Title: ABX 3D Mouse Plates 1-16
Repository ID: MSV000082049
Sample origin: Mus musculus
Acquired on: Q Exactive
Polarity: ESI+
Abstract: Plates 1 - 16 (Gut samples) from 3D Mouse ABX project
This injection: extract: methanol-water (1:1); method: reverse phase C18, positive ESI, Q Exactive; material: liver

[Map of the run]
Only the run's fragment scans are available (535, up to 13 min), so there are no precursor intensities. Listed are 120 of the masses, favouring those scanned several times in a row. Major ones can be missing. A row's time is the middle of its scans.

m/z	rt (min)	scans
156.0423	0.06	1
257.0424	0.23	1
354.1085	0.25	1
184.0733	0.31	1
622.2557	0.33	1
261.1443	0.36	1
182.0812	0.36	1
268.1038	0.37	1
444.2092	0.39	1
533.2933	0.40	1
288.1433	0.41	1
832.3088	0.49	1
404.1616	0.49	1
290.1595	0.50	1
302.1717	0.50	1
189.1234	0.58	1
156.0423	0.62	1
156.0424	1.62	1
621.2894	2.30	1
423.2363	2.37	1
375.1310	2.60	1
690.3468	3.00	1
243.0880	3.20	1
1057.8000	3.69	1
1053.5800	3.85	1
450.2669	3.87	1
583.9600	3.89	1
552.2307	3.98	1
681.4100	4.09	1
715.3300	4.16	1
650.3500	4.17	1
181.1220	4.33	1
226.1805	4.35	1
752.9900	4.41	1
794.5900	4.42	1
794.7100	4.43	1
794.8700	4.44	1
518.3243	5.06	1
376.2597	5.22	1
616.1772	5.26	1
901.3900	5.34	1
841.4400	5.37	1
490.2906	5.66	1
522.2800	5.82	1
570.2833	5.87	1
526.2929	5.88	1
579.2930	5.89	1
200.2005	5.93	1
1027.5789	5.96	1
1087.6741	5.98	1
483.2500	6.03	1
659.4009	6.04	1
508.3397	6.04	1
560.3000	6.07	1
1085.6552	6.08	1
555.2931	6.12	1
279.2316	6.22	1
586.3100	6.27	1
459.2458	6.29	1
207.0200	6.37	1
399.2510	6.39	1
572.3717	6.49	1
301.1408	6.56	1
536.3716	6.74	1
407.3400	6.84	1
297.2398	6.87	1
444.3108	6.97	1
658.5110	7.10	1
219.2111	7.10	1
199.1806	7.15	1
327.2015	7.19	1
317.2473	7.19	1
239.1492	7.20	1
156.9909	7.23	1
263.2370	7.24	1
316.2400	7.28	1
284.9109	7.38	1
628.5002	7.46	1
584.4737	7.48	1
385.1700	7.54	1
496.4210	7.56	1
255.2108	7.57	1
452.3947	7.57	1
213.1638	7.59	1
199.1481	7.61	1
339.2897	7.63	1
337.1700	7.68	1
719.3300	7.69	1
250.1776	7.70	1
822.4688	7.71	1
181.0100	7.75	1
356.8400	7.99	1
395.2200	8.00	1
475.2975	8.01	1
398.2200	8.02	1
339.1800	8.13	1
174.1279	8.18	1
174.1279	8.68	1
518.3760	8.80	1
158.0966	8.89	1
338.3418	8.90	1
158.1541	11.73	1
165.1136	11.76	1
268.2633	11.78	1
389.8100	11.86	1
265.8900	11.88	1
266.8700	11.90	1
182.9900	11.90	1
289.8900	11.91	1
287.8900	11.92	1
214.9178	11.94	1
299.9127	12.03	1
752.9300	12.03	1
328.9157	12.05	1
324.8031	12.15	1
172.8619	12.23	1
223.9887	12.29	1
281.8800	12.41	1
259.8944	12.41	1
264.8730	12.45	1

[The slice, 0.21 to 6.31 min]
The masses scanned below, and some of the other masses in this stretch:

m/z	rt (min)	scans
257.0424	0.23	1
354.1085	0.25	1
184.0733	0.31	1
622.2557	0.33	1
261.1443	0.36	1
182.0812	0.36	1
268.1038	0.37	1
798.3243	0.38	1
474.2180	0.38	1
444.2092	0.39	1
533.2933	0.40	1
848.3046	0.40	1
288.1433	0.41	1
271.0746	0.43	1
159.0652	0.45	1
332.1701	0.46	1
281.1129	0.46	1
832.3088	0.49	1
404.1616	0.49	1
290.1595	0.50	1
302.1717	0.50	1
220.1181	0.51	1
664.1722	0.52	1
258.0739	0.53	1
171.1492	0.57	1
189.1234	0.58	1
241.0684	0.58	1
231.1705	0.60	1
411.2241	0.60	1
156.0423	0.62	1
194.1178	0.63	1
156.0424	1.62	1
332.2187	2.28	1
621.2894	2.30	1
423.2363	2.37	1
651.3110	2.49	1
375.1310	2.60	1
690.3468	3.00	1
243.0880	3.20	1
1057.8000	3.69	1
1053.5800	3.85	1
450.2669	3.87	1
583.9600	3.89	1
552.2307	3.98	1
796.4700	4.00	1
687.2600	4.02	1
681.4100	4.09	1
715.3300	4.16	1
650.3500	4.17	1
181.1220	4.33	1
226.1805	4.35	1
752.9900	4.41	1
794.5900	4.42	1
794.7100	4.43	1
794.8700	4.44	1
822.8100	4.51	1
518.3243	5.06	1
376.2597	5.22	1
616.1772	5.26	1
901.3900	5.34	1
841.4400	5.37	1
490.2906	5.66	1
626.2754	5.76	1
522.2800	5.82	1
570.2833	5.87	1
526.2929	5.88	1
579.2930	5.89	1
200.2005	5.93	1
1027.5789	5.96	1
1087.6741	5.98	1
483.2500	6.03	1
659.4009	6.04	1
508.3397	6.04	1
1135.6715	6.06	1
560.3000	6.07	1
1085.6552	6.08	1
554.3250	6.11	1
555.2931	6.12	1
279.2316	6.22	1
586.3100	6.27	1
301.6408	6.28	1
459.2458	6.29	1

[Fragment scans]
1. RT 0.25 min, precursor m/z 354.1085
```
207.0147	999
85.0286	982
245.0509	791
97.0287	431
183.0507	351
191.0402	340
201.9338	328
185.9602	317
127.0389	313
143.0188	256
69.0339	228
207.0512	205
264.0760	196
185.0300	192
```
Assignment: Low-mass fragments fit 127.0389 C6H7O3+, 97.0287 C5H5O2+, 85.0286 C4H5O2+, 69.0339 C4H5O+.

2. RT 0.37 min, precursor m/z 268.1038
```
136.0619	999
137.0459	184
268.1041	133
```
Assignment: Likely Adenosine, Nc1ncnc2c1ncn2C1OC(CO)C(O)C1O (C10H13N5O4, [M+H]+). Confidence 0.83. Class: Purine nucleosides.
Possible structures for C10H13N5O4 [M+H]+ (probability): Adenosine, Nc1ncnc2c1ncn2C1OC(CO)C(O)C1O (0.83) | something else (0.17)
Fragment ions: 268.1041 = C10H14N5O4+ (precursor) | 137.0459 = C5H5N4O+ (loss of C5H9NO3) | 136.0619 = C5H6N5+ protonated adenine

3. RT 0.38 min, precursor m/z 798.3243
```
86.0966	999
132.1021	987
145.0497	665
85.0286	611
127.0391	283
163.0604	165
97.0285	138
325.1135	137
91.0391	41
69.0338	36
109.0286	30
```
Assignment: Best ion formula, uncertain: C30H56NO23+. Confidence 0.72.
Fragment ions: 325.1135 = C12H21O10+ | 163.0604 = C6H11O5+ | 145.0497 = C6H9O4+ | 132.1021 = C6H14NO2+ | 127.0391 = C6H7O3+ | 97.0285 = C5H5O2+ | 91.0391 = C3H7O3+ | 86.0966 = C5H12N+ | 85.0286 = C4H5O2+

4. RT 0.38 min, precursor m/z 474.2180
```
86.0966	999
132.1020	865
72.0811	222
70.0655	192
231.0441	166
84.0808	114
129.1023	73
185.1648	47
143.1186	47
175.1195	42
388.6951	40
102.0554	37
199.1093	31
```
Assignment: Best ion formula, uncertain: C19H32N5O9+. Another ion of the same compound would help confirm this. Confidence 0.59.
Fragment ions: 185.1648 = C10H21N2O+ | 175.1195 = C6H15N4O2+ | 143.1186 = C7H15N2O+ | 132.1020 = C6H14NO2+ | 129.1023 = C6H13N2O+ | 86.0966 = C5H12N+ | 84.0808 = C5H10N+ | 72.0811 = C4H10N+ | 70.0655 = C4H8N+

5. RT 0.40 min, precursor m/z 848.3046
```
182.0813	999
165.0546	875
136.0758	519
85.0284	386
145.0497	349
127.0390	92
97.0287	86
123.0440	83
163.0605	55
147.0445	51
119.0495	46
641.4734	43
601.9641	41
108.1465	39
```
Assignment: Low-mass fragments fit 163.0605 C6H11O5+, 145.0497 C6H9O4+, 136.0758 C8H10NO+, 127.0390 C6H7O3+, 123.0440 C7H7O2+, 97.0287 C5H5O2+, 85.0284 C4H5O2+. Often a marker: 136.0758 (tyrosine immonium); isomers are possible.

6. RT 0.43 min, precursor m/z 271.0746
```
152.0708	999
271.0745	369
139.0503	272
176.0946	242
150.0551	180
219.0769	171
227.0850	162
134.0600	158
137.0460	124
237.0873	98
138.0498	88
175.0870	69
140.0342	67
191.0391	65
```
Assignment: Best ion formula, uncertain: C11H15N2O4S+. Confidence 0.62.
Possible structures for C11H14N2O4S [M+H]+ (probability): Cc1ncc(CO)c(C2NC(C(=O)O)CS2)c1O (0.50) | something else (0.50)
Fragment ions: 271.0745 = C11H15N2O4S+ (precursor) | 237.0873 = C11H13N2O4+ (loss of H2S) | 227.0850 = C10H15N2O2S+ (loss of CO2) | 219.0769 = C11H11N2O3+ | 176.0946 = C10H12N2O+• | 175.0870 = C10H11N2O+ (loss of CH4O3S) | 152.0708 = C8H10NO2+ (loss of C3H5NO2S) | 150.0551 = C8H8NO2+ (loss of C3H7NO2S) | 140.0342 = C6H6NO3+ (loss of C5H9NOS) | 139.0503 = C6H7N2O2+ (loss of C5H8O2S) | 134.0600 = C8H8NO+ (loss of C3H7NO3S)

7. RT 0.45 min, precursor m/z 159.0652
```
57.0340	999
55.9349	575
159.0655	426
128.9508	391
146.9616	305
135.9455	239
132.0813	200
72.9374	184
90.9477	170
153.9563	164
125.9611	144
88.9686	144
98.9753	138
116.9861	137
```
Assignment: Best ion formula, uncertain: C7H11O4+.

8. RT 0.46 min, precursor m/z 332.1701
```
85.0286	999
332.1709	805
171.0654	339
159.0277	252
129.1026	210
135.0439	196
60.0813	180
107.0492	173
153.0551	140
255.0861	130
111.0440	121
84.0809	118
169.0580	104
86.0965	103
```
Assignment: A weak lead: CAR 8:2;O3, C15H25NO7, [M+H]+. Confidence 0.50.
Fragment ions: 332.1709 = C15H26NO7+ (precursor) | 255.0861 = C12H15O6+ | 171.0654 = C8H11O4+ (loss of C7H15NO3) | 153.0551 = C8H9O3+ (loss of C7H17NO4) | 135.0439 = C8H7O2+ | 111.0440 = C6H7O2+ | 107.0492 = C7H7O+ | 86.0965 = C5H12N+ | 85.0286 = C4H5O2+ | 84.0809 = C5H10N+ | 60.0813 = C3H10N+

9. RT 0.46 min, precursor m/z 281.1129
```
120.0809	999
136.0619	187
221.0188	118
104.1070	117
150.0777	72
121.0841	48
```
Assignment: [M+H]+ of C13H16N2O5; a weak lead is H-phe-asp-oh, NC(Cc1ccccc1)C(=O)NC(CC(=O)O)C(=O)O or something close to it. Confidence 0.69.
Fragment ions: 120.0809 = C8H10N+ (loss of C5H7NO5)

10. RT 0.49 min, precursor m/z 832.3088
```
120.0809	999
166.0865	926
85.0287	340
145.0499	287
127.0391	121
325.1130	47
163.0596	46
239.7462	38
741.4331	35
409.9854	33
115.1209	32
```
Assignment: Best ion formula, uncertain: C33H54NO23+. Confidence 0.59.
Fragment ions: 325.1130 = C12H21O10+ | 166.0865 = C9H12NO2+ | 163.0596 = C6H11O5+ | 145.0499 = C6H9O4+ | 127.0391 = C6H7O3+ | 120.0809 = C8H10N+ | 85.0287 = C4H5O2+

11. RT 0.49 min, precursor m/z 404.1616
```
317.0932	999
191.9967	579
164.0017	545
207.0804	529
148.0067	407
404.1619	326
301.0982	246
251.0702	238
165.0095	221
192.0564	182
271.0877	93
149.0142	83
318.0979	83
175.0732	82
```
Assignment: Formula candidates: C18H27N3NaO4S+, score 0.09.

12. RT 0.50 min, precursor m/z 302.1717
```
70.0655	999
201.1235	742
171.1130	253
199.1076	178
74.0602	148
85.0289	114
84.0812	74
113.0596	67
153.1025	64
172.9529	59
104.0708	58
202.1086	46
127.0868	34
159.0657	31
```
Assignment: [M+H]+ of C13H23N3O5; a weak lead is Ser-Pro-Val, CC(C)C(NC(=O)C1CCCN1C(=O)C(N)CO)C(=O)O or something close to it. A better scan would help confirm this. Confidence 0.50.
Fragment ions: 202.1086 = C9H16NO4+ (loss of C4H8N2O) | 201.1235 = C9H17N2O3+ (loss of C4H7NO2) | 199.1076 = C9H15N2O3+ (loss of C4H9NO2) | 171.1130 = C8H15N2O2+ (loss of C5H9NO3) | 153.1025 = C8H13N2O+ (loss of C5H11NO4) | 113.0596 = C6H9O2+ (loss of C7H15N3O3) | 104.0708 = C4H10NO2+ (loss of C9H14N2O3) | 85.0289 = C4H5O2+ | 84.0812 = C5H10N+ | 74.0602 = C3H8NO+ | 70.0655 = C4H8N+

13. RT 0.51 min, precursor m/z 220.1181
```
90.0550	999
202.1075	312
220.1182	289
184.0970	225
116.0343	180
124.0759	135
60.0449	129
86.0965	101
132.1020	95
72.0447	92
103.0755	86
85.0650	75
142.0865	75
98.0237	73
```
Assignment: Neutral formula C9H17NO5 ([M+H]+); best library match pantothenic acid, SMILES O=C(NCCC(=O)O)C(O)C(C)(C)CO. Belongs to Organic oxygen compounds / Organooxygen compounds.
Fragment ions: 220.1182 = C9H18NO5+ (precursor) | 202.1075 = C9H16NO4+ (loss of H2O) | 184.0970 = C9H14NO3+ (loss of 2 H2O) | 142.0865 = C7H12NO2+ (loss of C2H6O3) | 124.0759 = C7H10NO+ | 116.0343 = C4H6NO3+ (*C(=O)NCCC(=O)O) | 103.0755 = C5H11O2+ (*C(O)C(C)(C)CO) | 98.0237 = C4H4NO2+ | 90.0550 = C3H8NO2+ (loss of C6H10O3) | 86.0965 = C5H12N+ (loss of C4H6O5) | 85.0650 = C5H9O+ (loss of C4H9NO4) | 72.0447 = C3H6NO+ (loss of C6H12O4)

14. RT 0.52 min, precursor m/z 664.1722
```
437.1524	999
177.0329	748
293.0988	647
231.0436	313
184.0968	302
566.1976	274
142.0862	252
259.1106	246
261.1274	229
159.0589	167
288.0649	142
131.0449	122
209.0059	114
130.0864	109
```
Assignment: Mass differences fit H3PO4 to 566.1976. Low-mass fragments fit 142.0862 C7H12NO2+, 130.0864 C6H12NO2+.

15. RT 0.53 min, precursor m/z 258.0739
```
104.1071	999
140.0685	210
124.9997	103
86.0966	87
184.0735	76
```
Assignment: Appears at about the same time as scan 13, and the two masses fit one molecule, C9H17NO5, as [M+H]+ there and [M+K]+ here. Tentatively pantothenic acid, CC(C)(CO)C(O)C(=O)NCCC(=O)O (C9H17NO5, [M+K]+). Another ion of the same compound would help confirm this. Confidence 0.70.
Fragment ions: 124.9997 = C4H6KO2+ (loss of C5H11NO3) | 104.1071 = C5H14NO+ (loss of C4H3KO4) | 86.0966 = C5H12N+ (loss of C4H5KO5)

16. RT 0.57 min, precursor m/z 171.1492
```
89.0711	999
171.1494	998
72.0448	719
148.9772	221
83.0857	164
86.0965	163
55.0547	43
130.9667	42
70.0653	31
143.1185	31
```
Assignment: Likely formula C9H18N2O ([M+H]+, ion C9H19N2O+). Confidence 0.89.
Possible structures for C9H18N2O [M+H]+ (probability): 3-Cyclohexyl-1,1-dimethylurea, CN(C)C(=O)NC1CCCCC1 (0.28) | something else (0.72)
Fragment ions: 171.1494 = C9H19N2O+ (precursor) | 89.0711 = C3H9N2O+ (loss of C6H10) | 86.0965 = C5H12N+ (loss of C4H7NO) | 83.0857 = C6H11+ (loss of C3H8N2O) | 72.0448 = C3H6NO+ (loss of C6H13N) | 55.0547 = C4H7+ (loss of C5H12N2O)

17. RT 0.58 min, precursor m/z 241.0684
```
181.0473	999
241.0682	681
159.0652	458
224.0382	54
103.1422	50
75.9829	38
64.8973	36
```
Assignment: Tentatively triacetin, CC(=O)OCC(COC(C)=O)OC(C)=O (C9H14O6, [M+Na]+). Confidence 0.62.
Possible structures for C9H14O6 [M+Na]+ (probability): triacetin, CC(=O)OCC(COC(C)=O)OC(C)=O (0.62) | dimethyl 3-acetyloxypentanedioate, COC(=O)CC(CC(=O)OC)OC(C)=O (0.06) | something else (0.32)
Fragment ions: 241.0682 = C9H14NaO6+ (precursor) | 181.0473 = C7H10NaO4+ (loss of C2H4O2) | 159.0652 = C7H11O4+ (loss of C2H3NaO2)

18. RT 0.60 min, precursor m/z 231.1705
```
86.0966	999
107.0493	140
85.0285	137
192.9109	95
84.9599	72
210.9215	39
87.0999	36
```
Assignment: Best ion formula, uncertain: C11H23N2O3+. Confidence 0.69. Class: Carboxylic acids and derivatives.
Possible structures for C11H22N2O3 [M+H]+ (probability): Leucylvaline, CC(C)CC(N)C(=O)NC(C(=O)O)C(C)C (0.09) | H-Ile-Val-OH, CCC(C)C(N)C(=O)NC(C(=O)O)C(C)C (0.09) | something else (0.82)
Fragment ions: 107.0493 = C7H7O+ | 86.0966 = C5H12N+ (loss of C6H11NO3) | 85.0285 = C4H5O2+ (loss of C7H18N2O)

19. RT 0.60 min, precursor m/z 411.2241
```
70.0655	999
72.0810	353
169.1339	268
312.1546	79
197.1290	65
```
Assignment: Best ion formula, uncertain: C19H31N4O6+. Confidence 0.89.
Fragment ions: 312.1546 = C14H22N3O5+ (loss of C5H9NO) | 197.1290 = C10H17N2O2+ | 169.1339 = C9H17N2O+ | 72.0810 = C4H10N+ | 70.0655 = C4H8N+

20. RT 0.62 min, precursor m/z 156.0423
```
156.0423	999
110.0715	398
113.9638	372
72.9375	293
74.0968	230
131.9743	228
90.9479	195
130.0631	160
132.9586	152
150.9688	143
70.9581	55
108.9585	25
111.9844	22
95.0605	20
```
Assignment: Likely inorganic or metal-containing ion. A better scan would help confirm this. Confidence 0.78.

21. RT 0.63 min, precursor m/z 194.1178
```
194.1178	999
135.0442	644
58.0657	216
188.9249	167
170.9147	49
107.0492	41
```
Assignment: [M]+ of C11H16NO2; a weak lead is (4-carboxyphenyl)methyl-trimethylazanium, C[N+](C)(C)Cc1ccc(C(=O)O)cc1 or something close to it. Confidence 0.52. Class: Benzene and substituted derivatives.
Possible structures for C11H16NO2 [M]+ (probability): (4-carboxyphenyl)methyl-trimethylazanium, C[N+](C)(C)Cc1ccc(C(=O)O)cc1 (0.43) | (3-carboxyphenyl)methyl-trimethylazanium, C[N+](C)(C)Cc1cccc(C(=O)O)c1 (0.03) | something else (0.54)
Fragment ions: 194.1178 = C11H16NO2+ (precursor) | 135.0442 = C8H7O2+ (loss of C3H9N) | 107.0492 = C7H7O+ (loss of C4H9NO) | 58.0657 = C3H8N+ (loss of C8H8O2)

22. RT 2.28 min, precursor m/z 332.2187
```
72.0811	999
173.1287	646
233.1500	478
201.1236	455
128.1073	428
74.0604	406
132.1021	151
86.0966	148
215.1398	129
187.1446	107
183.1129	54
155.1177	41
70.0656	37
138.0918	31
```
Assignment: Likely formula C15H29N3O5 ([M+H]+, ion C15H30N3O5+). Confidence 1.00. Class: Polypeptides.
Possible structures for C15H29N3O5 [M+H]+ (probability): Val-Thr-Leu, CC(C)CC(NC(=O)C(NC(=O)C(N)C(C)C)C(C)O)C(=O)O (0.16) | Val-Thr-Ile, CCC(C)C(NC(=O)C(NC(=O)C(N)C(C)C)C(C)O)C(=O)O (0.06) | something else (0.78)
Fragment ions: 233.1500 = C10H21N2O4+ (loss of C5H9NO) | 215.1398 = C10H19N2O3+ (loss of C5H11NO2) | 201.1236 = C9H17N2O3+ (loss of C6H13NO2) | 187.1446 = C9H19N2O2+ (loss of C6H11NO3) | 183.1129 = C9H15N2O2+ (loss of C6H15NO3) | 173.1287 = C8H17N2O2+ (loss of C7H13NO3) | 155.1177 = C8H15N2O+ (loss of C7H15NO4) | 132.1021 = C6H14NO2+ | 128.1073 = C7H14NO+ | 86.0966 = C5H12N+ | 74.0604 = C3H8NO+ | 72.0811 = C4H10N+

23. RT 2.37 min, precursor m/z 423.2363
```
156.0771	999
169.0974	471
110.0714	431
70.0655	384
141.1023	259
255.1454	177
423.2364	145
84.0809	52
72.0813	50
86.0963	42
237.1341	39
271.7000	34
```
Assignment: Likely formula C19H30N6O5 ([M+H]+, ion C19H31N6O5+). Confidence 0.87.
Possible structures for C19H30N6O5 [M+H]+ (probability): CC(NC(=O)C1CCCN1)C(=O)NC(C(=O)NC(Cc1cnc[nH]1)C(=O)O)C(C)C (in silico) (0.13) | CC(N)C(=O)N1CCCC1C(=O)NC(C(=O)NC(Cc1cnc[nH]1)C(=O)O)C(C)C (in silico) (0.08) | something else (0.79)
Fragment ions: 423.2364 = C19H31N6O5+ (precursor) | 255.1454 = C11H19N4O3+ (loss of C8H12N2O2) | 169.0974 = C8H13N2O2+ | 156.0771 = C6H10N3O2+ | 141.1023 = C7H13N2O+ | 110.0714 = C5H8N3+ | 86.0963 = C5H12N+ | 84.0809 = C5H10N+ | 72.0813 = C4H10N+ | 70.0655 = C4H8N+

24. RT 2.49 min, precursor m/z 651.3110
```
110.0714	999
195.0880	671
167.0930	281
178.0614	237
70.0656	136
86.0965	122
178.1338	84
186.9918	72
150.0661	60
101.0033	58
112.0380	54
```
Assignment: Best ion formula, uncertain: C28H48KN6O9+. Another ion of the same compound would help confirm this. Confidence 0.56.
Fragment ions: 195.0880 = C8H11N4O2+ | 178.1338 = C10H16N3+ | 178.0614 = C8H8N3O2+ | 167.0930 = C7H11N4O+ | 150.0661 = C7H8N3O+ | 110.0714 = C5H8N3+ | 86.0965 = C5H12N+ | 70.0656 = C4H8N+

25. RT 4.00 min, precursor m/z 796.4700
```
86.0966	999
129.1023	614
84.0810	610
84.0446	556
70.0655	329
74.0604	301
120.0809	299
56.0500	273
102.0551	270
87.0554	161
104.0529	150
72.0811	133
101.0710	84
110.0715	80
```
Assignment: Low-mass fragments fit 129.1023 C6H13N2O+, 120.0809 C8H10N+, 110.0715 C5H8N3+, 102.0551 C4H8NO2+, 101.0710 C4H9N2O+, 87.0554 C3H7N2O+, 86.0966 C5H12N+, 84.0810 C5H10N+, 84.0446 C4H6NO+, 74.0604 C3H8NO+, 72.0811 C4H10N+, 70.0655 C4H8N+, 56.0500 C3H6N+. Often a marker: 120.0809 (phenylalanine immonium), 86.0966 (leucine or isoleucine immonium), 84.0810 (lysine or pipecolate immonium); isomers are possible.

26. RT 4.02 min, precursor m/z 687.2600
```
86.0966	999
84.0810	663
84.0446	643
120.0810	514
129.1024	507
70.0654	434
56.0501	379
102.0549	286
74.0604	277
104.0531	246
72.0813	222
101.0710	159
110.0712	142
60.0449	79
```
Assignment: Best ion formula, uncertain: C35H39N6O7S+. Another ion of the same compound would help confirm this. Confidence 0.63.
Fragment ions: 129.1024 = C6H13N2O+ | 120.0810 = C8H10N+ | 110.0712 = C5H8N3+ | 104.0531 = C4H10NS+ | 102.0549 = C4H8NO2+ | 101.0710 = C4H9N2O+ | 86.0966 = C5H12N+ | 84.0810 = C5H10N+ | 84.0446 = C4H6NO+ | 74.0604 = C3H8NO+ | 72.0813 = C4H10N+ | 70.0654 = C4H8N+ | 60.0449 = C2H6NO+ | 56.0501 = C3H6N+

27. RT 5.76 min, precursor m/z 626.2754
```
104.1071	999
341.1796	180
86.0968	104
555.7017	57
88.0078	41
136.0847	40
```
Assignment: Low-mass fragments fit 104.1071 C5H14NO+, 86.0968 C5H12N+. Often a marker: 104.1071 (choline); isomers are possible.

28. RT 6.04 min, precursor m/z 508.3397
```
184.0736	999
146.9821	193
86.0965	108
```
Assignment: Likely the lipid LPC 17:1 (C25H50NO7P, [M+H]+). Confidence 0.82.
Fragment ions: 184.0736 = C5H15NO4P+ | 86.0965 = C5H12N+

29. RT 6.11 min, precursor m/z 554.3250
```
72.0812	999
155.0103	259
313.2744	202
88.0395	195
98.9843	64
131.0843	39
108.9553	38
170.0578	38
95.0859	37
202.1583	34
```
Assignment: Formula candidates: C29H49NO7P+, score 0.64. If right, neutral C29H48NO7P, [M+H]+. Under C29H49NO7P+: assigned product ions: 313.2744 C19H37O3+, 155.0103 C3H8O5P+, 98.9843 H4O4P+, 88.0395 C3H6NO2+, 72.0812 C4H10N+.

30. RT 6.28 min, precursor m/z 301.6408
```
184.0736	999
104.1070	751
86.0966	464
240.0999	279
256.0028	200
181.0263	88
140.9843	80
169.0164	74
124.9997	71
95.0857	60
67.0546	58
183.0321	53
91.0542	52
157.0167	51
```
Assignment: Low-mass fragments fit 95.0857 C7H11+, 91.0542 C7H7+, 86.0966 C5H12N+, 67.0546 C5H7+.

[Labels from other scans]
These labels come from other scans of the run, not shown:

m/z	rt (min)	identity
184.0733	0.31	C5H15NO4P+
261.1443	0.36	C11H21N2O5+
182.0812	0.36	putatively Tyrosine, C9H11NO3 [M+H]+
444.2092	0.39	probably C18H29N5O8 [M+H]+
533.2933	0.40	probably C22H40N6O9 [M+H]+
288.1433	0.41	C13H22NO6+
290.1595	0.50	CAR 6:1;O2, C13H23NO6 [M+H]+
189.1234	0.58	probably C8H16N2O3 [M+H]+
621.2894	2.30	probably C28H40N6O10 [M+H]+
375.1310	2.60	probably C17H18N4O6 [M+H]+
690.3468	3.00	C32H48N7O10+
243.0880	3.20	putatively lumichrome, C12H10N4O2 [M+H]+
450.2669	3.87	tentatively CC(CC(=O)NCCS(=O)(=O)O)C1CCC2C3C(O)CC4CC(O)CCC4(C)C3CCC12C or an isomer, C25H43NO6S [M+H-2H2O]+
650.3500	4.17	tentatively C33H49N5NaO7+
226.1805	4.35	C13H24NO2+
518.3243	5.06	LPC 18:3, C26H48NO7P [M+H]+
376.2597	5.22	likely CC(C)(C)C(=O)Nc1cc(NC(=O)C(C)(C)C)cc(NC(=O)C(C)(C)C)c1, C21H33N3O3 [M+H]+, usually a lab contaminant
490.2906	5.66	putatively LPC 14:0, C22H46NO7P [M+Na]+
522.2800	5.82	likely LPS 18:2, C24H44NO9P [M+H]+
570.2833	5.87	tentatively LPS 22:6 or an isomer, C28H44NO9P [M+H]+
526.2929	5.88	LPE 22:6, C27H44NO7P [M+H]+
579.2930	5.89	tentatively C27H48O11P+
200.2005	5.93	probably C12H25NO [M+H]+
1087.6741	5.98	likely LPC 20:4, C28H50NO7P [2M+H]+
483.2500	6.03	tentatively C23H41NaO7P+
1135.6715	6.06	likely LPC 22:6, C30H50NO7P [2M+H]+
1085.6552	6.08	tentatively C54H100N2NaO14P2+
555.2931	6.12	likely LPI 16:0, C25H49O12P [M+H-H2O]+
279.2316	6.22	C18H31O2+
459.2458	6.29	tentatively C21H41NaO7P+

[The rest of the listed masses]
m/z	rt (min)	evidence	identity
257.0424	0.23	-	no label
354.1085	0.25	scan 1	no label
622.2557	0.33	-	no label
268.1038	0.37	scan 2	likely Adenosine, C10H13N5O4 [M+H]+
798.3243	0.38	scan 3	tentatively C30H56NO23+
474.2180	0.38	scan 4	tentatively C19H32N5O9+
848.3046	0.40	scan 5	no label
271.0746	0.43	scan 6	tentatively C11H15N2O4S+
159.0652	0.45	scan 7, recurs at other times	tentatively C7H11O4+ (perhaps background, or a peak's tail)
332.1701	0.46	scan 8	tentatively CAR 8:2;O3, C15H25NO7 [M+H]+
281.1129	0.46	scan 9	tentatively H-phe-asp-oh or an isomer, C13H16N2O5 [M+H]+
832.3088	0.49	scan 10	tentatively C33H54NO23+
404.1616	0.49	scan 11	no label
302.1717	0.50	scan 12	tentatively Ser-Pro-Val or an isomer, C13H23N3O5 [M+H]+
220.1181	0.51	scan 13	putatively pantothenic acid, C9H17NO5 [M+H]+
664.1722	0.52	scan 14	no label
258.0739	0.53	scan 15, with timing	probably [M+K]+ of the molecule that gives 220.1181 (putatively pantothenic acid)
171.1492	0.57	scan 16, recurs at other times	probably C9H18N2O [M+H]+ (perhaps background, or a peak's tail)
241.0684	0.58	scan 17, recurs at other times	tentatively triacetin, C9H14O6 [M+Na]+ (perhaps background, or a peak's tail)
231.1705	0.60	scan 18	tentatively C11H23N2O3+
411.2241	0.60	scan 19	tentatively C19H31N4O6+
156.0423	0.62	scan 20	probably an inorganic or metal-containing ion
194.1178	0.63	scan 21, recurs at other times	tentatively (4-carboxyphenyl)methyl-trimethylazanium or an isomer, C11H16NO2 [M]+, usually a lab contaminant (perhaps background, or a peak's tail)
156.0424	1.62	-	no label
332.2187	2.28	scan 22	probably C15H29N3O5 [M+H]+
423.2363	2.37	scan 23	probably C19H30N6O5 [M+H]+
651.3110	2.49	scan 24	tentatively C28H48KN6O9+
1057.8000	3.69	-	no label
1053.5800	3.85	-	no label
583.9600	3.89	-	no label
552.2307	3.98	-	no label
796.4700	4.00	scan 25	no label
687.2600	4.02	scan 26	tentatively C35H39N6O7S+
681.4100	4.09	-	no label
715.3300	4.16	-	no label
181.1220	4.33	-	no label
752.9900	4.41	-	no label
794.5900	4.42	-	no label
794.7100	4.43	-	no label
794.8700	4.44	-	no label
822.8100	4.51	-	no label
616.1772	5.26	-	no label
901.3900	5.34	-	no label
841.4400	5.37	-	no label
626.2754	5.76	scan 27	no label
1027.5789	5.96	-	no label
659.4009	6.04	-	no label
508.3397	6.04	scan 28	likely LPC 17:1, C25H50NO7P [M+H]+
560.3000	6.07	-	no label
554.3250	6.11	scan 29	no label
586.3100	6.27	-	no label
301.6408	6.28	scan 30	no label

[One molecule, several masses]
- At 0.51 min, 2 masses probably come from one molecule, putatively pantothenic acid (C9H17NO5): 220.1181 [M+H]+ and 258.0739 [M+K]+.